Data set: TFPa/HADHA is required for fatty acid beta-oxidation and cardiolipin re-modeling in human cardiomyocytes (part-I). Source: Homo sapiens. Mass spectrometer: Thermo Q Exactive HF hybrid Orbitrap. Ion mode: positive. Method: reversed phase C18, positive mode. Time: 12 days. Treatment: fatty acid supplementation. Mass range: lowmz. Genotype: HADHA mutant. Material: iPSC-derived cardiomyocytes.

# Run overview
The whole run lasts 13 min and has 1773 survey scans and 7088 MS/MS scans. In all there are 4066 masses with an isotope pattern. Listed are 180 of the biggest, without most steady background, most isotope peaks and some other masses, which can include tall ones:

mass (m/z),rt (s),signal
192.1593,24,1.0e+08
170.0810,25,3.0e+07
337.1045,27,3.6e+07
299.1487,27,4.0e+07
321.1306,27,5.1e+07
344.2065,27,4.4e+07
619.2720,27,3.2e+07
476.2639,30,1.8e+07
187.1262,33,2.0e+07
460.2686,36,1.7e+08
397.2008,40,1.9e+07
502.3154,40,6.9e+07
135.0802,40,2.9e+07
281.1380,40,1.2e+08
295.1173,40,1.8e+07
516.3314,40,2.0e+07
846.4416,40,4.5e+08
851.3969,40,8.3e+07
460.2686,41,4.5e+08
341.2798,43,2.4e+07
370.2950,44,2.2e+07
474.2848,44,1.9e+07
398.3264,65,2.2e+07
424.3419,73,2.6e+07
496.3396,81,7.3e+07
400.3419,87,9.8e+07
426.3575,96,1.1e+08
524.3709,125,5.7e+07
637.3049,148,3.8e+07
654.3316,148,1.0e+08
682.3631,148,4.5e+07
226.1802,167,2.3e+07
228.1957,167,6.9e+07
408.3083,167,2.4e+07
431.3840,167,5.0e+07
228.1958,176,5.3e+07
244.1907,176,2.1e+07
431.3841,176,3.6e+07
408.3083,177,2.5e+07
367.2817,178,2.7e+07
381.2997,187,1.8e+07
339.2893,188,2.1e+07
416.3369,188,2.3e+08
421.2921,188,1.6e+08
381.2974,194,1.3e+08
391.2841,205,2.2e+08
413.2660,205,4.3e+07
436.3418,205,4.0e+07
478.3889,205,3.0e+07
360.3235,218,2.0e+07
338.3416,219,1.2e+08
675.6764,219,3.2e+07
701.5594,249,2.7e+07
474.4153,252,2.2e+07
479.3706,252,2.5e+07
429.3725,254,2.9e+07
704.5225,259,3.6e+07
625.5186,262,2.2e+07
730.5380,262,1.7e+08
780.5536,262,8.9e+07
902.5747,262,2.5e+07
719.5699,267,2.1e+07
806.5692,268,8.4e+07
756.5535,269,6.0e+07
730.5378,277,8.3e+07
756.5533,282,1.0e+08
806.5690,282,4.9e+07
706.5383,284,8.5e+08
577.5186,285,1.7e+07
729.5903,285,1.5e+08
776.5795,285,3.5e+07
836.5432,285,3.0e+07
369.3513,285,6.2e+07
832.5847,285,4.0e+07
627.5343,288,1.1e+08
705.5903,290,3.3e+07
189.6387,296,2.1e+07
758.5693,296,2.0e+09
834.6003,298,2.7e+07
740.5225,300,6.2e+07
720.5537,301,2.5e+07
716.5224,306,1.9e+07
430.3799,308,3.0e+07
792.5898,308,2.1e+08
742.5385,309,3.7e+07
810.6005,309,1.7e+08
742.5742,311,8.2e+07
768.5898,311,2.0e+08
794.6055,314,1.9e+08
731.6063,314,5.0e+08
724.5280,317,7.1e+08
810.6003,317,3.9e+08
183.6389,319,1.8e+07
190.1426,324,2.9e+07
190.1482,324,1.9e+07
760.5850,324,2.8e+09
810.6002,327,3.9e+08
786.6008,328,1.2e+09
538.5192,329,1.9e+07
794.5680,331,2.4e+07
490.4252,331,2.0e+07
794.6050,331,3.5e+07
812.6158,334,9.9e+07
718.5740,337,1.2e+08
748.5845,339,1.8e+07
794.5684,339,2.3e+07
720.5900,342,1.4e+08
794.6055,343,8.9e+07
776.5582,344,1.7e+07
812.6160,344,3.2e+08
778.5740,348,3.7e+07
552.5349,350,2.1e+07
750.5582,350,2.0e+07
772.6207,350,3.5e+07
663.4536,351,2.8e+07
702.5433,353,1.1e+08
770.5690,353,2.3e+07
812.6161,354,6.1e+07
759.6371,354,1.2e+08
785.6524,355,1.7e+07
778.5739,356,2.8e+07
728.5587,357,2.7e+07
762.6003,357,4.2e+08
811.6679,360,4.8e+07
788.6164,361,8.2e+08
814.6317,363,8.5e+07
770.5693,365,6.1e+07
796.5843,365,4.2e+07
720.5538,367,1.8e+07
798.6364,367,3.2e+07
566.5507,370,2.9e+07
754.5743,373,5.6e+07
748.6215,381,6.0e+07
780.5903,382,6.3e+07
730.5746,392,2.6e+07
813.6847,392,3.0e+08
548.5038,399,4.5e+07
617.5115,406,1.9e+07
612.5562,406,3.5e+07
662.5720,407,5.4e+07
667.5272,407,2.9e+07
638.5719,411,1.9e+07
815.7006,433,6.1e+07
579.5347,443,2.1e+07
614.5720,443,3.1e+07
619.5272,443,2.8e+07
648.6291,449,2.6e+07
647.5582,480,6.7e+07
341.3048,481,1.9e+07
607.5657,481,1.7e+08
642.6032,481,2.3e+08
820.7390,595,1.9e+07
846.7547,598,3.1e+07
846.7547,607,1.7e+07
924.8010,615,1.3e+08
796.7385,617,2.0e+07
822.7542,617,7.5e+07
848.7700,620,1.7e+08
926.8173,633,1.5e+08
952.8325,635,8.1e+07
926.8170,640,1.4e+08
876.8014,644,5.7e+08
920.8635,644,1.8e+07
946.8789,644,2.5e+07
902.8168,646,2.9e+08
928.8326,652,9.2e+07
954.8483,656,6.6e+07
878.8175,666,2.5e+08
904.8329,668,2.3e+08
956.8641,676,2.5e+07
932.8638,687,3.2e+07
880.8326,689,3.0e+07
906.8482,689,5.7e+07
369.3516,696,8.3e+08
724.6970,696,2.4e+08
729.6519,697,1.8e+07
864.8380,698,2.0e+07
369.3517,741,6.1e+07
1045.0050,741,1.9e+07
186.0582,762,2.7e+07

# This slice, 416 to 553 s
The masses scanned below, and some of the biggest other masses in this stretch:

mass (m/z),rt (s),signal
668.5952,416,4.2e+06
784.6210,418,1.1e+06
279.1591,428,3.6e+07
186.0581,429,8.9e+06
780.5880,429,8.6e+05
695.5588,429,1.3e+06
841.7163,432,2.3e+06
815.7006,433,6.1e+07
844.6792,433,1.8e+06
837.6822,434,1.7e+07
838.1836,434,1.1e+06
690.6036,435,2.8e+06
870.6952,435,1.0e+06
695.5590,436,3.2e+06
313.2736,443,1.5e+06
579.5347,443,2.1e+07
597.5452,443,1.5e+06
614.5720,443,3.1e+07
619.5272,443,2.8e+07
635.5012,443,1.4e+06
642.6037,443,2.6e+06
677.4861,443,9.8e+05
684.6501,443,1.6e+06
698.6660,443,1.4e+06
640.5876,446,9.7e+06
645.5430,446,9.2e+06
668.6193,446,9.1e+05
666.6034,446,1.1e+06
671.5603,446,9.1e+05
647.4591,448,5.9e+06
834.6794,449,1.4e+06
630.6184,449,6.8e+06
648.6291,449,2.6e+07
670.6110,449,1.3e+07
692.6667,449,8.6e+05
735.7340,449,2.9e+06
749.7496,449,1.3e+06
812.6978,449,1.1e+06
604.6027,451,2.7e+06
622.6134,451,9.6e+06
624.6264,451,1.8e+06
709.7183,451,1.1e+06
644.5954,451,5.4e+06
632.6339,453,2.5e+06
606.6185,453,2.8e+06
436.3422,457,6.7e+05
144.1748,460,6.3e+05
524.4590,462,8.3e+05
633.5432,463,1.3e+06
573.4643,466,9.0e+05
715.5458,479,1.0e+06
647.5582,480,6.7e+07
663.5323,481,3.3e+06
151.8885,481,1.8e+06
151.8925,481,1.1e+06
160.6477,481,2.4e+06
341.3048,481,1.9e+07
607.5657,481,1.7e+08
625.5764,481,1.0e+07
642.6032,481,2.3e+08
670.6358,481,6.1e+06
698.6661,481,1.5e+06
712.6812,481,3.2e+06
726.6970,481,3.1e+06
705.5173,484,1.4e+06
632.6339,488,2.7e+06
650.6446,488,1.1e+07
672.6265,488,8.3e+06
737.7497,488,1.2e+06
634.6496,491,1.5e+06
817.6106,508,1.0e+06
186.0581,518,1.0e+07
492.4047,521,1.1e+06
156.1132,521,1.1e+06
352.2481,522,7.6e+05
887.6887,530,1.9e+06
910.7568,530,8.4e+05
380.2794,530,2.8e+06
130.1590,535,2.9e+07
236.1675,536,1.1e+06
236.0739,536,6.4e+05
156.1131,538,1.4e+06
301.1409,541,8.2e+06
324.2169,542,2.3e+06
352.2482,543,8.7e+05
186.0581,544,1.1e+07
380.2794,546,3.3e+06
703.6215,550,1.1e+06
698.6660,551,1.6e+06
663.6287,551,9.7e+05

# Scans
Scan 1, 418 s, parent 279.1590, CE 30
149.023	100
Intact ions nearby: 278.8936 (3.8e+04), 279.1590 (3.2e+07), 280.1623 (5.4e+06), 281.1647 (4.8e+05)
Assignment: [M+H]+ of C16H22O4; a weak lead is Dibutyl phthalate, CCCCOC(=O)c1ccccc1C(=O)OCCCC or something close to it. Estimated probability 0.58.
Assigned peaks: 149.023 C8H5O3+
Structure candidates for C16H22O4 [M+H]+, most likely first: Dibutyl phthalate, CCCCOC(=O)c1ccccc1C(=O)OCCCC: 44%; Octyl hydrogen phthalate, CCCCCCCCOC(=O)c1ccccc1C(=O)O: 5%; Diisobutyl phthalate, CC(C)COC(=O)c1ccccc1C(=O)OCC(C)C: 5%; none of these: 46%

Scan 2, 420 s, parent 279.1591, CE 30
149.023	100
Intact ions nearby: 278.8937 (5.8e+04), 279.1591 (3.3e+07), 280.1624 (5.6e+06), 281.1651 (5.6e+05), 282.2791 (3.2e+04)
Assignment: [M+H]+ of C16H22O4; a weak lead is Dibutyl phthalate, CCCCOC(=O)c1ccccc1C(=O)OCCCC or something close to it. Estimated probability 0.57.
Assigned peaks: 149.023 C8H5O3+
Structure candidates for C16H22O4 [M+H]+, most likely first: Dibutyl phthalate, CCCCOC(=O)c1ccccc1C(=O)OCCCC: 44%; Diisobutyl phthalate, CC(C)COC(=O)c1ccccc1C(=O)OCC(C)C: 5%; Octyl hydrogen phthalate, CCCCCCCCOC(=O)c1ccccc1C(=O)O: 5%; none of these: 46%

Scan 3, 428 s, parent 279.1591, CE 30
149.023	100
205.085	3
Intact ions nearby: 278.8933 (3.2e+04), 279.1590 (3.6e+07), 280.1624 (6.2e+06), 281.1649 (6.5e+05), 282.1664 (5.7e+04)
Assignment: [M+H]+ of C16H22O4; a weak lead is Dibutyl phthalate, CCCCOC(=O)c1ccccc1C(=O)OCCCC or something close to it. Estimated probability 0.58.
Assigned peaks: 149.023 C8H5O3+
Structure candidates for C16H22O4 [M+H]+, most likely first: Dibutyl phthalate, CCCCOC(=O)c1ccccc1C(=O)OCCCC: 44%; Diisobutyl phthalate, CC(C)COC(=O)c1ccccc1C(=O)OCC(C)C: 6%; Octyl hydrogen phthalate, CCCCCCCCOC(=O)c1ccccc1C(=O)O: 5%; none of these: 45%

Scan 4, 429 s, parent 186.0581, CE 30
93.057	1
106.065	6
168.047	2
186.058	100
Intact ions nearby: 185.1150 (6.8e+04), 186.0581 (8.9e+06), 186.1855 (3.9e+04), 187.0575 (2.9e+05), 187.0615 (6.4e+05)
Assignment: Tentative composition C8H12NO2S+. The call may need more than this one scan. Estimated probability 0.82.
Assigned peaks: 186.058 precursor; 168.047 C8H10NOS+ (loss of H2O); 106.065 C7H8N+ (loss of CH4O2S); 93.057 C6H7N+•

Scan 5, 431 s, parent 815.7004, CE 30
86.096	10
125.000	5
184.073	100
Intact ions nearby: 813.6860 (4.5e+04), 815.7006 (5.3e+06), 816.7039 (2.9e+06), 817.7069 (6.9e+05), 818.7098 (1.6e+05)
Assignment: Lipid SM 42:1;O2 (C47H95N2O6P, [M+H]+); chains and positions are not fixed. Estimated probability 0.93.
Assigned peaks: 184.073 C5H15NO4P+; 125.000 C2H6O4P+; 86.096 C5H12N+

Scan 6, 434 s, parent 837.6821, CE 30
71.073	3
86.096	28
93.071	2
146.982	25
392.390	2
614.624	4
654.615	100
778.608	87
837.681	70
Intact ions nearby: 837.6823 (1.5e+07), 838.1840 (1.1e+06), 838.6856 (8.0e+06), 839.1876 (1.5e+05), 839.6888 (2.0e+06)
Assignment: Appears at about the same time as scan 5, and together they fit one molecule, C47H95N2O6P, as [M+H]+ there and [M+Na]+ here. Probably SM 42:1;O2, C47H95N2O6P, as [M+Na]+. Estimated probability 0.84.
Assigned peaks: 837.681 precursor; 778.608 C44H86NNaO6P+ (loss of C3H9N); 654.615 C42H81NNaO2+; 146.982 C2H5NaO4P+; 86.096 C5H12N+

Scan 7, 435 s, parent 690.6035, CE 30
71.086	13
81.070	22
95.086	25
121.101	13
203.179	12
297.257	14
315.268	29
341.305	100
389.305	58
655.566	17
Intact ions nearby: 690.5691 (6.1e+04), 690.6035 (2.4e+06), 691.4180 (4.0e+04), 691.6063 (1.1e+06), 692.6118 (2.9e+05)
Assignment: Lipid: DG 18:0_22:4 (C43H76O5, [M+NH4]+).
Assigned peaks: 655.566 C43H75O4+ (loss of H2O + NH3); 389.305 C25H41O3+; 341.305 C21H41O3+; 315.268 C22H35O+; 297.257 C22H33+; 203.179 C15H23+; 121.101 C9H13+; 95.086 C7H11+; 81.070 C6H9+; 71.086 C5H11+

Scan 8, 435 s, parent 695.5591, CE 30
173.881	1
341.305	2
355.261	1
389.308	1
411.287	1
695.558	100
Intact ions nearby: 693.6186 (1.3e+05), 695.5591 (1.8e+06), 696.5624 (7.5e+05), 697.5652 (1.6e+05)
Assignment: Appears at about the same time as scan 7, and the two masses fit one molecule, C43H76O5, as [M+NH4]+ there and [M+Na]+ here. That would make the ion C43H76NaO5+.
Assigned peaks: 695.558 precursor; 411.287 C25H40NaO3+; 355.261 C22H36NaO2+; 341.305 C21H41O3+

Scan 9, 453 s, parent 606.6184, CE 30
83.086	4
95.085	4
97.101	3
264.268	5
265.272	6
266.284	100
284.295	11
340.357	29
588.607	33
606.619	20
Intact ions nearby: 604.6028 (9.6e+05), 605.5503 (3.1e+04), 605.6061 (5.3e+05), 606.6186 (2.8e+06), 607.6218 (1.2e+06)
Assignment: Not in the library, but it fragments like Cer 40:1;O2 offset by -15.9949 = -O. Ion C40H80NO2+, neutral C40H79NO2. Most simply one oxygen fewer (a deoxy form), position undetermined. The formula is firmer than the structure.
Assigned peaks: 606.619 precursor; 588.607 C40H78NO+ (loss of H2O); 340.357 C22H46NO+; 284.295 C18H38NO+; 266.284 C18H36N+; 264.268 C18H34N+; 97.101 C7H13+; 95.085 C7H11+

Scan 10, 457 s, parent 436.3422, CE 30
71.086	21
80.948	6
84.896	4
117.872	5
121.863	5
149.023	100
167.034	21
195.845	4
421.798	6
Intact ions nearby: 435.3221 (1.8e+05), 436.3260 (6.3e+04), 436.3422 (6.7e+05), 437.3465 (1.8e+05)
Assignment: Ion C26H46NO4+, likely [M+NH4]+ of C26H42O4; structure open. Estimated probability 0.92.
Assigned peaks: 167.034 C8H7O4+; 149.023 C8H5O3+; 71.086 C5H11+
Structure candidates for C26H42O4 [M+NH4]+, most likely first: Dinonyl phthalate, CCCCCCCCCOC(=O)c1ccccc1C(=O)OCCCCCCCCC: 11%; Octyl decyl phthalate, CCCCCCCCCCOC(=O)c1ccccc1C(=O)OCCCCCCCC: 5%; 1-O-heptyl 2-O-undecyl benzene-1,2-dicarboxylate, CCCCCCCCCCCOC(=O)c1ccccc1C(=O)OCCCCCCC: 4%; bis(2-ethylheptyl) benzene-1,2-dicarboxylate, CCCCCC(CC)COC(=O)c1ccccc1C(=O)OCC(CC)CCCCC: 3%; none of these: 77%

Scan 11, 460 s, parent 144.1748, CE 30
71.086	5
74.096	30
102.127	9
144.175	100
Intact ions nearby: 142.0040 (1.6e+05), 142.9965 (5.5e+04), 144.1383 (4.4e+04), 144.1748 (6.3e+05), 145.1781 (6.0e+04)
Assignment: Ion C9H22N+, likely [M+H]+ of C9H21N; structure open. Estimated probability 0.98.
Assigned peaks: 144.175 precursor; 102.127 C6H16N+ (loss of C3H6); 74.096 C4H12N+ (loss of C5H10); 71.086 C5H11+ (loss of C4H11N)

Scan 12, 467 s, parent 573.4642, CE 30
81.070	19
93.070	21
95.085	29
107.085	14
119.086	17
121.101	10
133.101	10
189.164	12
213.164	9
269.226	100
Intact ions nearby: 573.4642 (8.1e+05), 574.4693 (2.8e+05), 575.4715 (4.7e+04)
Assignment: [M+Na]+ of C38H62O2. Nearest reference: *OCC=C(C)C=CC=C(C)C=CC1=C(C)CCCC1(C)C with * = one 18:1 acyl chain; the fit is partial.
Assigned peaks: 269.226 C20H29+; 213.164 C16H21+; 189.164 C14H21+; 119.086 C9H11+; 107.085 C8H11+; 95.085 C7H11+; 93.070 C7H9+

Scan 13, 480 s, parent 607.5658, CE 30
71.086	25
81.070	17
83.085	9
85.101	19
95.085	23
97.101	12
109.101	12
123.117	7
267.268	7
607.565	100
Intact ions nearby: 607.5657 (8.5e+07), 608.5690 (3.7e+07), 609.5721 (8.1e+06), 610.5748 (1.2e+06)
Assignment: Ion formula C39H75O4+; adduct and structure open. Estimated probability 1.00.
Assigned peaks: 607.565 precursor; 267.268 C18H35O+; 123.117 C9H15+; 109.101 C8H13+; 97.101 C7H13+; 95.085 C7H11+; 85.101 C6H13+; 83.085 C6H11+; 81.070 C6H9+; 71.086 C5H11+

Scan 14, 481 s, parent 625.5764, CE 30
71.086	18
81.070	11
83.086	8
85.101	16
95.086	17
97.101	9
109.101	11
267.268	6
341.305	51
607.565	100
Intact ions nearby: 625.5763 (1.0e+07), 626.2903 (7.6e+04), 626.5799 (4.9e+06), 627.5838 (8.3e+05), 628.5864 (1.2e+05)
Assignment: [M+H]+ of C39H76O5. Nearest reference: DG 18:0_18:0; the fit is partial.
Assigned peaks: 607.565 C39H75O4+ (loss of H2O); 267.268 C18H35O+; 109.101 C8H13+; 97.101 C7H13+; 95.086 C7H11+; 85.101 C6H13+; 83.086 C6H11+; 81.070 C6H9+; 71.086 C5H11+

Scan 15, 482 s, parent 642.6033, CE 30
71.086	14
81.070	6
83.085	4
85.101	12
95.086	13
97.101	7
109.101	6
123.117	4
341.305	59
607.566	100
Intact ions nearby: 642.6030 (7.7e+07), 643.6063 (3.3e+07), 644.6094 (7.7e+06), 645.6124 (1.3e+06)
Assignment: Elutes with scan 14, and the two masses fit one molecule, C39H76O5, as [M+H]+ there and [M+NH4]+ here. [M+NH4]+ of DG 18:0_18:0, C39H76O5 (rule-based lipid annotation).
Assigned peaks: 607.566 C39H75O4+ (loss of H2O + NH3); 341.305 C21H41O3+; 123.117 C9H15+; 109.101 C8H13+; 97.101 C7H13+; 95.086 C7H11+; 85.101 C6H13+; 83.085 C6H11+; 81.070 C6H9+; 71.086 C5H11+

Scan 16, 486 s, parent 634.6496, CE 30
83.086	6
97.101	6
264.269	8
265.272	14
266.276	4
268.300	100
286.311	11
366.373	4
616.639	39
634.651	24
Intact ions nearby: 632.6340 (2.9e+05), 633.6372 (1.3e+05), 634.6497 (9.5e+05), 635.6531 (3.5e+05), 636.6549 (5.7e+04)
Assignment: Ion formula C42H84NO2+; adduct and structure open. Estimated probability 1.00.
Assigned peaks: 634.651 precursor; 616.639 C42H82NO+ (loss of H2O); 366.373 C24H48NO+; 286.311 C18H40NO+; 268.300 C18H38N+; 264.269 C18H34N+; 97.101 C7H13+; 83.086 C6H11+

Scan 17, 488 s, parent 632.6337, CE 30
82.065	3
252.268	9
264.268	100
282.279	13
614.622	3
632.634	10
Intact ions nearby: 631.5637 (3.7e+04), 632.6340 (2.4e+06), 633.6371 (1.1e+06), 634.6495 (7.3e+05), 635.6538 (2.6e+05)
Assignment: Level 3: Cer 18:1;O2/24:0 | C42H83NO3 | [M+H-H2O]+.
Assigned peaks: 632.634 precursor; 282.279 C18H36NO+; 264.268 C18H34N+; 252.268 C17H34N+

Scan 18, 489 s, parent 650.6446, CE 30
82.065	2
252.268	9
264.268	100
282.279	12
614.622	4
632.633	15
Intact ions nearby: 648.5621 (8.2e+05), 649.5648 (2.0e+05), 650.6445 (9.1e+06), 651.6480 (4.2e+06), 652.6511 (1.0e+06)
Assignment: Elutes with scan 17, and the two masses fit one molecule, C42H83NO3, as [M+H-H2O]+ there and [M+H]+ here. ceramide; Cer 18:1;O2/24:0; C42H83NO3; [M+H]+.
Assigned peaks: 632.633 C42H82NO2+ (loss of H2O); 614.622 C42H80NO+ (loss of 2 H2O); 282.279 C18H36NO+; 264.268 C18H34N+; 252.268 C17H34N+

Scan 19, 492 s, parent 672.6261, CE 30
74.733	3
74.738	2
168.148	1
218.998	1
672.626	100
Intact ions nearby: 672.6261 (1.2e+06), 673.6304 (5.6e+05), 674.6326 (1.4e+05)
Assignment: Ion formula C42H83NNaO3+; adduct and structure open. Another ion of the same compound would help confirm this.

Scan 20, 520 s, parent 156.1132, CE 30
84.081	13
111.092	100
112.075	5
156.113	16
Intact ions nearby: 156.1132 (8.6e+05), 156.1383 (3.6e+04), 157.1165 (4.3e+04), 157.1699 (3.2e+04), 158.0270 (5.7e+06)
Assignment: Ion C7H14N3O+, likely [M+H]+ of C7H13N3O; structure open. Estimated probability 0.71.
Assigned peaks: 156.113 precursor; 112.075 C6H10NO+ (loss of CH4N2); 111.092 C6H11N2+ (loss of CH3NO); 84.081 C5H10N+ (loss of C2H4N2O)

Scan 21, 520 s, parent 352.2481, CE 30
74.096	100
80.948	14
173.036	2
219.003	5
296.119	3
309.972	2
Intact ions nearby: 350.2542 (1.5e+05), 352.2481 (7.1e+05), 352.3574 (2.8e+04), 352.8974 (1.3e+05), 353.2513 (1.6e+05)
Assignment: Tentative composition C20H34NO4+. Estimated probability 0.67.
Assigned peaks: 74.096 C4H12N+

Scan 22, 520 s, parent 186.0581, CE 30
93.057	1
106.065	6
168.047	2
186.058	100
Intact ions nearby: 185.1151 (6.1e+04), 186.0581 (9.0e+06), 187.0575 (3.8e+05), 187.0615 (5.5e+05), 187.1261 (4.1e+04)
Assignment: Tentative composition C8H12NO2S+. The call may need more than this one scan. Estimated probability 0.82.
Assigned peaks: 186.058 precursor; 168.047 C8H10NOS+ (loss of H2O); 106.065 C7H8N+ (loss of CH4O2S); 93.057 C6H7N+•

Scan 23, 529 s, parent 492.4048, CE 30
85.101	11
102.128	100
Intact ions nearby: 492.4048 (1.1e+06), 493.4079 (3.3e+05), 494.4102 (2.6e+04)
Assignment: Tentative composition C30H54NO4+. Estimated probability 0.72.
Assigned peaks: 102.128 C6H16N+; 85.101 C6H13+

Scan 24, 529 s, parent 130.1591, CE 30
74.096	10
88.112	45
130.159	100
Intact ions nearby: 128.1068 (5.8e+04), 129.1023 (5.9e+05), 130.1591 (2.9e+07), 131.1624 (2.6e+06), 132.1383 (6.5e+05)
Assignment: Ion formula C8H20N+; adduct and structure open. Estimated probability 1.00.
Assigned peaks: 130.159 precursor; 88.112 C5H14N+ (loss of C3H6); 74.096 C4H12N+ (loss of C4H8)

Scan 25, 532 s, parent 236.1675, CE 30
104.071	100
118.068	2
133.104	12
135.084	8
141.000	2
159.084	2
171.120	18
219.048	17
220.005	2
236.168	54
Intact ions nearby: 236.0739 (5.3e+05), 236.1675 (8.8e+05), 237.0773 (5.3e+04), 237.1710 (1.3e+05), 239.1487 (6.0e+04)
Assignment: Low-mass fragments fit 104.071 C4H10NO2+. Candidate ion formulas, none certain: C11H26NO2S+ 0.42.

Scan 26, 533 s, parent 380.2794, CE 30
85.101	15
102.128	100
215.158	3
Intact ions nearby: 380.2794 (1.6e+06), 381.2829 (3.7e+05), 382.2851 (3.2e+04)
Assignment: Ion formula C22H38NO4+; adduct and structure open. Estimated probability 0.92.
Assigned peaks: 102.128 C6H16N+; 85.101 C6H13+

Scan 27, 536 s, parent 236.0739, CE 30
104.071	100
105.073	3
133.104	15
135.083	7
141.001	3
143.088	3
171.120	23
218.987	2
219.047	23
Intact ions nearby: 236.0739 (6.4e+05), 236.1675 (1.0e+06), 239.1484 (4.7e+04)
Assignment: Low-mass fragments fit 104.071 C4H10NO2+. Candidate ion formulas, none certain: C6H15NNaO7+ 0.15. The spectrum may be mixed.

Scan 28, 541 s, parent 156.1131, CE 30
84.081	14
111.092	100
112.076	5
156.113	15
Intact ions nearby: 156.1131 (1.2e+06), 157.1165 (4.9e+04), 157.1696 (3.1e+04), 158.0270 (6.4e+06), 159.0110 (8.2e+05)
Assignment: Ion C7H14N3O+, likely [M+H]+ of C7H13N3O; structure open. Estimated probability 0.71. Likely class: Carboxylic acids and derivatives.
Assigned peaks: 156.113 precursor; 112.076 C6H10NO+ (loss of CH4N2); 111.092 C6H11N2+ (loss of CH3NO); 84.081 C5H10N+ (loss of C2H4N2O)

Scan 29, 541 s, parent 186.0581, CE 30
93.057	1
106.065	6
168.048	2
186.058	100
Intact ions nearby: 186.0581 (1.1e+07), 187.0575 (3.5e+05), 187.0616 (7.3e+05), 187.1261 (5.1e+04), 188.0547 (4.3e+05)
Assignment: Tentative composition C8H12NO2S+. The call may need more than this one scan. Estimated probability 0.73.
Assigned peaks: 186.058 precursor; 168.048 C8H10NOS+ (loss of H2O); 106.065 C7H8N+ (loss of CH4O2S); 93.057 C6H7N+•

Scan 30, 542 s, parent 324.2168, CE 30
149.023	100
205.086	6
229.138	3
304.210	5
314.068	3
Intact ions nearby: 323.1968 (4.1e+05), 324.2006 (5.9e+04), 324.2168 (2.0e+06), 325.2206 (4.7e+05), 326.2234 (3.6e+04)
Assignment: Ion C18H30NO4+, likely [M+NH4]+ of C18H26O4; structure open. Estimated probability 0.83.
Assigned peaks: 149.023 C8H5O3+
Structure candidates for C18H26O4 [M+NH4]+, most likely first: 1-O-butyl 2-O-hexyl benzene-1,2-dicarboxylate, CCCCCCOC(=O)c1ccccc1C(=O)OCCCC: 12%; none of these: 88%

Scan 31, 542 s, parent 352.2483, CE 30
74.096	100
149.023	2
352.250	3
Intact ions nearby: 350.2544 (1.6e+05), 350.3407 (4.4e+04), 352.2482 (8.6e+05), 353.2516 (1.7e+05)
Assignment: Tentative composition C20H34NO4+. Estimated probability 0.64.
Assigned peaks: 352.250 precursor; 74.096 C4H12N+

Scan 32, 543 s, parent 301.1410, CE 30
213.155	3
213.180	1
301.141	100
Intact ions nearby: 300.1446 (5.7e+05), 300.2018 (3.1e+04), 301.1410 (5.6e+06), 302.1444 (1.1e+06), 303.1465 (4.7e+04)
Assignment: Ion formula C16H22NaO4+; adduct and structure open. This scan alone may not settle the call.

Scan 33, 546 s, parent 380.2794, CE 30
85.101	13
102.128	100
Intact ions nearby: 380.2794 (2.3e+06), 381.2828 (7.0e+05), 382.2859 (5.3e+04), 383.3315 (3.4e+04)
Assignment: Tentative composition C22H38NO4+. Estimated probability 0.82.
Assigned peaks: 102.128 C6H16N+; 85.101 C6H13+

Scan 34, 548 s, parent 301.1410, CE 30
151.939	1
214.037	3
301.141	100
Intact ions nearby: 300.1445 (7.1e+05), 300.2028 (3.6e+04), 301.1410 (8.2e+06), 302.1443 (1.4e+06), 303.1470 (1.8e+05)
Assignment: Ion formula C16H22NaO4+; adduct and structure open. Another ion of the same compound would help confirm this.

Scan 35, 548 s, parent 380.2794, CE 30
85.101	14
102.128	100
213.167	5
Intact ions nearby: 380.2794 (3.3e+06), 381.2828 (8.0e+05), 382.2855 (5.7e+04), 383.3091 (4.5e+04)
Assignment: Tentative composition C22H38NO4+. Estimated probability 0.82.
Assigned peaks: 102.128 C6H16N+; 85.101 C6H13+

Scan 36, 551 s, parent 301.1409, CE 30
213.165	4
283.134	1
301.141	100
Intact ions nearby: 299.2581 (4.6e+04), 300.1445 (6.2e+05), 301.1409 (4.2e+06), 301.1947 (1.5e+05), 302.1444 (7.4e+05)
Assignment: Ion formula C16H22NaO4+; adduct and structure open. Another ion of the same compound would help confirm this.

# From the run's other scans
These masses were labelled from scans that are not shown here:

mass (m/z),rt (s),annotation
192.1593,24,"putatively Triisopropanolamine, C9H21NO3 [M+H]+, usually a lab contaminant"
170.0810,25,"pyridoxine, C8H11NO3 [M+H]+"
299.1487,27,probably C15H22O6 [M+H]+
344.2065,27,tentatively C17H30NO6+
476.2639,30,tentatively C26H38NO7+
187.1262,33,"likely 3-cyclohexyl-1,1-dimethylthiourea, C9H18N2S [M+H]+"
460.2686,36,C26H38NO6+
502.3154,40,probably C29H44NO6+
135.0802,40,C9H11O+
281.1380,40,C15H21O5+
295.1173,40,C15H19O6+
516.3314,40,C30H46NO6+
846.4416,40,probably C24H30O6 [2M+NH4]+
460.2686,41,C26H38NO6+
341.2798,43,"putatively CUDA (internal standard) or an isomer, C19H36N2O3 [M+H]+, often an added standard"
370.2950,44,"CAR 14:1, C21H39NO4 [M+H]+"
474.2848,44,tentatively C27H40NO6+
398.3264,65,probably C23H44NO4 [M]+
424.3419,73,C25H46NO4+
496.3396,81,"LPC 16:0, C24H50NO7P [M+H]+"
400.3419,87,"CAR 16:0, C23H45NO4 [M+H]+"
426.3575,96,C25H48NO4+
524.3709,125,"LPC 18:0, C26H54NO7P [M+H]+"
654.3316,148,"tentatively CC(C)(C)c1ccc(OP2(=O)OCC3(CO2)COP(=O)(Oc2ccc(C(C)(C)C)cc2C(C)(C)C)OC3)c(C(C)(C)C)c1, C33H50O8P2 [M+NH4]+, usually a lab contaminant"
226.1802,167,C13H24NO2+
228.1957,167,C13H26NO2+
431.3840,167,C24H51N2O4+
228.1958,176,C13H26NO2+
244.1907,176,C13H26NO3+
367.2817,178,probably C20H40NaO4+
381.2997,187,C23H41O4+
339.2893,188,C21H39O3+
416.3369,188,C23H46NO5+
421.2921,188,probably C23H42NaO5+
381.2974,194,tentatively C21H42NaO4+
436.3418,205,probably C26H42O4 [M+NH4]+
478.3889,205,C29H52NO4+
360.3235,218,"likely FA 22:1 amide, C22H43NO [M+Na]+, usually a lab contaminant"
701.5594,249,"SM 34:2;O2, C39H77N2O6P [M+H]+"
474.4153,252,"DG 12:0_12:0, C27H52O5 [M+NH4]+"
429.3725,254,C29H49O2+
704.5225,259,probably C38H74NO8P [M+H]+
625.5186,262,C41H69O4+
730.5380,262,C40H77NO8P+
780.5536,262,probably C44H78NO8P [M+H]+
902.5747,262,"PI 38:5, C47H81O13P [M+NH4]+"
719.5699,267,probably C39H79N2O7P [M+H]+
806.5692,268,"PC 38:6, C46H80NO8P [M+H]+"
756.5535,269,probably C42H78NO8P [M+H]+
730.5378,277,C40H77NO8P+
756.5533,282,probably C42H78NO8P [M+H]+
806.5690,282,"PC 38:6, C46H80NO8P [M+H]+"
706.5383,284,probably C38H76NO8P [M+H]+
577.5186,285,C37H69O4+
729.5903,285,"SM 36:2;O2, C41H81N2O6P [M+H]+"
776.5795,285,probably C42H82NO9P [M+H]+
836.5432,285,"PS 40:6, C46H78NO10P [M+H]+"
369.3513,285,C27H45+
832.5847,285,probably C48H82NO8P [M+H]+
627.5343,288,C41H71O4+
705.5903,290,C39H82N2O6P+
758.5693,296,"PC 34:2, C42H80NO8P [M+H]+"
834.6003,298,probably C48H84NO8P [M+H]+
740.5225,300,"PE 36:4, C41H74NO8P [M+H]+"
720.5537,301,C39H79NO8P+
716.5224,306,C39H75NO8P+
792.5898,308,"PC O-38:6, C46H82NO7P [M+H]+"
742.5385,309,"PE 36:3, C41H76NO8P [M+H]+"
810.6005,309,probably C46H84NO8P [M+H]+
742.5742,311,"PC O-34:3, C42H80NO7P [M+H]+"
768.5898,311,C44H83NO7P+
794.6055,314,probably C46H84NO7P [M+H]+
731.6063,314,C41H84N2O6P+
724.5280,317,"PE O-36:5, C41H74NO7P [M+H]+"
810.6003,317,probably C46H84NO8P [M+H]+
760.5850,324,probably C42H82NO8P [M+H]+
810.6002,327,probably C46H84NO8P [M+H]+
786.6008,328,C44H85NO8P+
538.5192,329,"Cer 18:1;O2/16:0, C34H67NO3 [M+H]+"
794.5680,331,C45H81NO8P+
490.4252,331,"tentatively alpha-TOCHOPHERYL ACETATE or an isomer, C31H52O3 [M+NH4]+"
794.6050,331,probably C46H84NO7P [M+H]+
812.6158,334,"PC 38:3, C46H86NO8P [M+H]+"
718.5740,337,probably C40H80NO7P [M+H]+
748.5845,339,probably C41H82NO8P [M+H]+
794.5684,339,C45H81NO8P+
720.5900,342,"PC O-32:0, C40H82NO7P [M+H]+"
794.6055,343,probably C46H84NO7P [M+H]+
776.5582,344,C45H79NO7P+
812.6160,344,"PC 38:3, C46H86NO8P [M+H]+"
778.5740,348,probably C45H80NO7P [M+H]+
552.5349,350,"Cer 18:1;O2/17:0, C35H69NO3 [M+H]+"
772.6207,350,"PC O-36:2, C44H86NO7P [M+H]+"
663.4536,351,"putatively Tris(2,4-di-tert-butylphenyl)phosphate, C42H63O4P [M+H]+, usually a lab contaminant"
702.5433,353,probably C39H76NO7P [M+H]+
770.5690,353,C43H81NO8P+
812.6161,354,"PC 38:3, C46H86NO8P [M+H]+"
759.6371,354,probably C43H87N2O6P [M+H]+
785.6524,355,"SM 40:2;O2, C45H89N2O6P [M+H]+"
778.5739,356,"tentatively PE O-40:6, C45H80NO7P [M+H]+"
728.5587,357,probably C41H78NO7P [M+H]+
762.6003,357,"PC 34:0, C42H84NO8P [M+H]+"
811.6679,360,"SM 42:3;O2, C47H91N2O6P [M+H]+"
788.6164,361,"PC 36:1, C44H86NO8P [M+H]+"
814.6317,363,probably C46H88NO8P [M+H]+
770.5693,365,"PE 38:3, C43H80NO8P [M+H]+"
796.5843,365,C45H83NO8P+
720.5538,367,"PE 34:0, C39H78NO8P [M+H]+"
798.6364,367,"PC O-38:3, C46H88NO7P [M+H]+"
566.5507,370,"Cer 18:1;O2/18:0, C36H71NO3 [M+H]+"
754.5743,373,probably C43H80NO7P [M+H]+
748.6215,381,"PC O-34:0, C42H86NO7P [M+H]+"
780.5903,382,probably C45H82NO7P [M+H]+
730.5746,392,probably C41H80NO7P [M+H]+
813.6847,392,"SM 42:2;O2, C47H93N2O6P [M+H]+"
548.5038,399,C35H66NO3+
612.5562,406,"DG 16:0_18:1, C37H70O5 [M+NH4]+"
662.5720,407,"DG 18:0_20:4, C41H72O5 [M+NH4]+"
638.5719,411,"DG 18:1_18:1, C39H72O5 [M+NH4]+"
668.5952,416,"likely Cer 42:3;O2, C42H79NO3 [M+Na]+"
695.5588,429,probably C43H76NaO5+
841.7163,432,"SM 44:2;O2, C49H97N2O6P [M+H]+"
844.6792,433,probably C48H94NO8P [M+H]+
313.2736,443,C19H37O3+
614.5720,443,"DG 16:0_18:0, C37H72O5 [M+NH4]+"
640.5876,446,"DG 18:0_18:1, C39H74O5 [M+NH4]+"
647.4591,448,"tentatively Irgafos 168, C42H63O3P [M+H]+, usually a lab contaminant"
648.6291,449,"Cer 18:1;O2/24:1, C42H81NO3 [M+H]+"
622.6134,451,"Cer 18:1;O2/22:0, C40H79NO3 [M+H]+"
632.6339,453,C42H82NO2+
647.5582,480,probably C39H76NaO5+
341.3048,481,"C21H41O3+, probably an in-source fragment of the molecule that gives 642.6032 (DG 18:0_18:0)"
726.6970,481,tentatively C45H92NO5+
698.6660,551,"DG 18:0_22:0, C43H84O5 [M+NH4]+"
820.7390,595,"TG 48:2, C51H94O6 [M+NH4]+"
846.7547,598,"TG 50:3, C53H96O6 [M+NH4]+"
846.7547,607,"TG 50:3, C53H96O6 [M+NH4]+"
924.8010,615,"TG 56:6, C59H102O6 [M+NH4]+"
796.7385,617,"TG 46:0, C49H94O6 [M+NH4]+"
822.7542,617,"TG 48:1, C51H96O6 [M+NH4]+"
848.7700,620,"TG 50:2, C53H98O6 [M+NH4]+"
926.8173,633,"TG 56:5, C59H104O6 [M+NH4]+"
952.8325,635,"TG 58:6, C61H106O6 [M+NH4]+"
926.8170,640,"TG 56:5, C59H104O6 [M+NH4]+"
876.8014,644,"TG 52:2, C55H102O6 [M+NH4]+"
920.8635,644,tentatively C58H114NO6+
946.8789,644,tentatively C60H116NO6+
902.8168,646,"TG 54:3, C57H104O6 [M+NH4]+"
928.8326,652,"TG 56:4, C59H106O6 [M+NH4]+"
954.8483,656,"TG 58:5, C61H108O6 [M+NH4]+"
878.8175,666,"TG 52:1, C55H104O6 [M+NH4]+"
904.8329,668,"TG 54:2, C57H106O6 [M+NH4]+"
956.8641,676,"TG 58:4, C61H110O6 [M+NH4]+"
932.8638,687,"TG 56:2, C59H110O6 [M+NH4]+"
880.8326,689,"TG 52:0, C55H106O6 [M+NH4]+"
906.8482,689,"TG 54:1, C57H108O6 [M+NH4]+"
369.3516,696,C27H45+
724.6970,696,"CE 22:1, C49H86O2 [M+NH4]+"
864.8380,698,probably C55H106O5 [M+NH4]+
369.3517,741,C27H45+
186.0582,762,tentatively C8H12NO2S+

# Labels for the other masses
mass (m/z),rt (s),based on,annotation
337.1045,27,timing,probably [M+K]+ of the molecule that gives 299.1487 (C15H22O6)
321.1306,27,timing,probably [M+Na]+ of the molecule that gives 299.1487 (C15H22O6)
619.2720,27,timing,probably [2M+Na]+ of the molecule that gives 299.1487 (C15H22O6)
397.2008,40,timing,probably [M+H-H2O]+ of the molecule that gives 846.4416 (C24H30O6)
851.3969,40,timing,probably [2M+Na]+ of the molecule that gives 846.4416 (C24H30O6)
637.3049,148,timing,"probably [M+H]+ of the molecule that gives 654.3316 (C33H50O8P2), usually a lab contaminant"
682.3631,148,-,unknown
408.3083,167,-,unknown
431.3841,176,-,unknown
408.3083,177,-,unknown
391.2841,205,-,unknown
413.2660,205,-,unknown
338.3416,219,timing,"probably [M+H]+ of the molecule that gives 360.3235 (likely FA 22:1 amide), usually a lab contaminant"
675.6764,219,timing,"probably [2M+H]+ of the molecule that gives 360.3235 (likely FA 22:1 amide), usually a lab contaminant"
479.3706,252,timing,probably [M+Na]+ of the molecule that gives 474.4153 (DG 12:0_12:0)
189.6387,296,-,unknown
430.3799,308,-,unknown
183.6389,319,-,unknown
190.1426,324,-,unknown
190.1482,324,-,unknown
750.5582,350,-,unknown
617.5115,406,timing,probably [M+Na]+ of the molecule that gives 612.5562 (DG 16:0_18:1)
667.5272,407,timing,probably [M+Na]+ of the molecule that gives 662.5720 (DG 18:0_20:4)
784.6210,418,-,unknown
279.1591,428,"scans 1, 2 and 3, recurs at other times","tentatively Dibutyl phthalate or an isomer, C16H22O4 [M+H]+, usually a lab contaminant (perhaps background, or a peak's tail)"
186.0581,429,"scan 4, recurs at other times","tentatively C8H12NO2S+ (perhaps background, or a peak's tail)"
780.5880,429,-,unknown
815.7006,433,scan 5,"SM 42:1;O2, C47H95N2O6P [M+H]+"
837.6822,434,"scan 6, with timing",probably [M+Na]+ of the molecule that gives 815.7006 (SM 42:1;O2)
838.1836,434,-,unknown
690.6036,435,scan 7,"DG 18:0_22:4, C43H76O5 [M+NH4]+"
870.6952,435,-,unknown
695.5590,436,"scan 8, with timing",probably [M+Na]+ of the molecule that gives 690.6036 (DG 18:0_22:4)
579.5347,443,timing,probably [M+H-H2O]+ of the molecule that gives 614.5720 (DG 16:0_18:0)
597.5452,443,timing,probably [M+H]+ of the molecule that gives 614.5720 (DG 16:0_18:0)
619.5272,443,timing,probably [M+Na]+ of the molecule that gives 614.5720 (DG 16:0_18:0)
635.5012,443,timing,probably [M+K]+ of the molecule that gives 614.5720 (DG 16:0_18:0)
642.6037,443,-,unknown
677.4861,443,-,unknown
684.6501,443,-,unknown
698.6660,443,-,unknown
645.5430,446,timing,probably [M+Na]+ of the molecule that gives 640.5876 (DG 18:0_18:1)
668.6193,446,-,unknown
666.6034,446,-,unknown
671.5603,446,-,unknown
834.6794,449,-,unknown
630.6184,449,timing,probably [M+H-H2O]+ of the molecule that gives 648.6291 (Cer 18:1;O2/24:1)
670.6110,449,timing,probably [M+Na]+ of the molecule that gives 648.6291 (Cer 18:1;O2/24:1)
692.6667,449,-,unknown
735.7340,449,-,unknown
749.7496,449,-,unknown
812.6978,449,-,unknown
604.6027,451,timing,probably [M+H-H2O]+ of the molecule that gives 622.6134 (Cer 18:1;O2/22:0)
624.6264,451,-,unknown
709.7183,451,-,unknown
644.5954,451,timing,probably [M+Na]+ of the molecule that gives 622.6134 (Cer 18:1;O2/22:0)
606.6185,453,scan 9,C40H80NO2+
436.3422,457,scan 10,probably C26H42O4 [M+NH4]+
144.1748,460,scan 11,probably C9H21N [M+H]+
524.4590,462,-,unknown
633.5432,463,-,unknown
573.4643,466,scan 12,probably C38H62O2 [M+Na]+
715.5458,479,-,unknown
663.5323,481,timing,probably [M+K]+ of the molecule that gives 642.6032 (DG 18:0_18:0)
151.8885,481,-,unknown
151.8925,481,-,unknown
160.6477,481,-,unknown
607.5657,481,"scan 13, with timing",probably [M+H-H2O]+ of the molecule that gives 642.6032 (DG 18:0_18:0)
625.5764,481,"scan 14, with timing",probably [M+H]+ of the molecule that gives 642.6032 (DG 18:0_18:0)
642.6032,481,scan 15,"DG 18:0_18:0, C39H76O5 [M+NH4]+"
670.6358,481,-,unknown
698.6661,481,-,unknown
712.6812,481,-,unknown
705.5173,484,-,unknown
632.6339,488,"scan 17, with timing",probably [M+H-H2O]+ of the molecule that gives 650.6446 (Cer 18:1;O2/24:0)
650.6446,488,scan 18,"Cer 18:1;O2/24:0, C42H83NO3 [M+H]+"
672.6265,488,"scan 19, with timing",probably [M+Na]+ of the molecule that gives 650.6446 (Cer 18:1;O2/24:0)
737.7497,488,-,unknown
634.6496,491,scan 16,C42H84NO2+
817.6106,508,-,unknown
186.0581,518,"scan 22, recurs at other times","tentatively C8H12NO2S+ (perhaps background, or a peak's tail)"
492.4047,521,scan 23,tentatively C30H54NO4+
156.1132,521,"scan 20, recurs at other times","probably C7H13N3O [M+H]+ (perhaps background, or a peak's tail)"
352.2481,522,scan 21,tentatively C20H34NO4+
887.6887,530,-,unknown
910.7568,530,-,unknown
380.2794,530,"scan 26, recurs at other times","C22H38NO4+ (perhaps background, or a peak's tail)"
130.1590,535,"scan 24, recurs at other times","C8H20N+ (perhaps background, or a peak's tail)"
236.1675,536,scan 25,unknown
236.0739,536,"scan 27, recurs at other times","unknown (perhaps background, or a peak's tail)"
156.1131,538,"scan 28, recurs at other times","probably C7H13N3O [M+H]+ (perhaps background, or a peak's tail)"
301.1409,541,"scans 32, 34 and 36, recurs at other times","probably C16H22NaO4+ (perhaps background, or a peak's tail)"
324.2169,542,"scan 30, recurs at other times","probably C18H26O4 [M+NH4]+ (perhaps background, or a peak's tail)"
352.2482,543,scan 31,tentatively C20H34NO4+
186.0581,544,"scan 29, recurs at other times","tentatively C8H12NO2S+ (perhaps background, or a peak's tail)"
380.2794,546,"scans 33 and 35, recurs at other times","tentatively C22H38NO4+ (perhaps background, or a peak's tail)"
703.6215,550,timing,probably [M+Na]+ of the molecule that gives 698.6660 (DG 18:0_22:0)
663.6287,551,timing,probably [M+H-H2O]+ of the molecule that gives 698.6660 (DG 18:0_22:0)
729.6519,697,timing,probably [M+Na]+ of the molecule that gives 724.6970 (CE 22:1)
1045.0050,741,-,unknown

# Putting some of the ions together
- At 27 s, 4 masses probably come from one molecule, C15H22O6: 299.1487 [M+H]+, 321.1306 [M+Na]+, 337.1045 [M+K]+ and 619.2720 [2M+Na]+.
- At 40 s, 3 masses probably come from one molecule, C24H30O6: 846.4416 [2M+NH4]+, 397.2008 [M+H-H2O]+ and 851.3969 [2M+Na]+.
- At 148 s, 2 masses probably come from one molecule, tentatively CC(C)(C)c1ccc(OP2(=O)OCC3(CO2)COP(=O)(Oc2ccc(C(C)(C)C)cc2C(C)(C)C)OC3)c(C(C)(C)C)c1 (C33H50O8P2), usually a lab contaminant: 654.3316 [M+NH4]+ and 637.3049 [M+H]+.
- At 218 s, 3 masses probably come from one molecule, likely FA 22:1 amide (C22H43NO), usually a lab contaminant: 360.3235 [M+Na]+, 338.3416 [M+H]+ and 675.6764 [2M+H]+.
- At 252 s, 2 masses probably come from one molecule, DG 12:0_12:0 (C27H52O5): 474.4153 [M+NH4]+ and 479.3706 [M+Na]+.
- At 406 s, 2 masses probably come from one molecule, DG 16:0_18:1 (C37H70O5): 612.5562 [M+NH4]+ and 617.5115 [M+Na]+.
- At 407 s, 2 masses probably come from one molecule, DG 18:0_20:4 (C41H72O5): 662.5720 [M+NH4]+ and 667.5272 [M+Na]+.
- At 433 s, 2 masses probably come from one molecule, SM 42:1;O2 (C47H95N2O6P): 815.7006 [M+H]+ and 837.6822 [M+Na]+.
- At 435 s, 2 masses probably come from one molecule, DG 18:0_22:4 (C43H76O5): 690.6036 [M+NH4]+ and 695.5590 [M+Na]+.
- At 443 s, 5 masses probably come from one molecule, DG 16:0_18:0 (C37H72O5): 614.5720 [M+NH4]+, 597.5452 [M+H]+, 619.5272 [M+Na]+, 635.5012 [M+K]+ and 579.5347 [M+H-H2O]+.
- At 446 s, 2 masses probably come from one molecule, DG 18:0_18:1 (C39H74O5): 640.5876 [M+NH4]+ and 645.5430 [M+Na]+.
- At 449 s, 3 masses probably come from one molecule, Cer 18:1;O2/24:1 (C42H81NO3): 648.6291 [M+H]+, 670.6110 [M+Na]+ and 630.6184 [M+H-H2O]+.
- At 451 s, 3 masses probably come from one molecule, Cer 18:1;O2/22:0 (C40H79NO3): 622.6134 [M+H]+, 644.5954 [M+Na]+ and 604.6027 [M+H-H2O]+.
- At 481 s, 5 masses probably come from one molecule, DG 18:0_18:0 (C39H76O5): 642.6032 [M+NH4]+, 625.5764 [M+H]+, 663.5323 [M+K]+, 607.5657 [M+H-H2O]+ and 341.3048 fragment.
- At 488 s, 3 masses probably come from one molecule, Cer 18:1;O2/24:0 (C42H83NO3): 650.6446 [M+H]+, 672.6265 [M+Na]+ and 632.6339 [M+H-H2O]+.
- At 551 s, 3 masses probably come from one molecule, DG 18:0_22:0 (C43H84O5): 698.6660 [M+NH4]+, 703.6215 [M+Na]+ and 663.6287 [M+H-H2O]+.
- At 696 s, 2 masses probably come from one molecule, CE 22:1 (C49H86O2): 724.6970 [M+NH4]+ and 729.6519 [M+Na]+.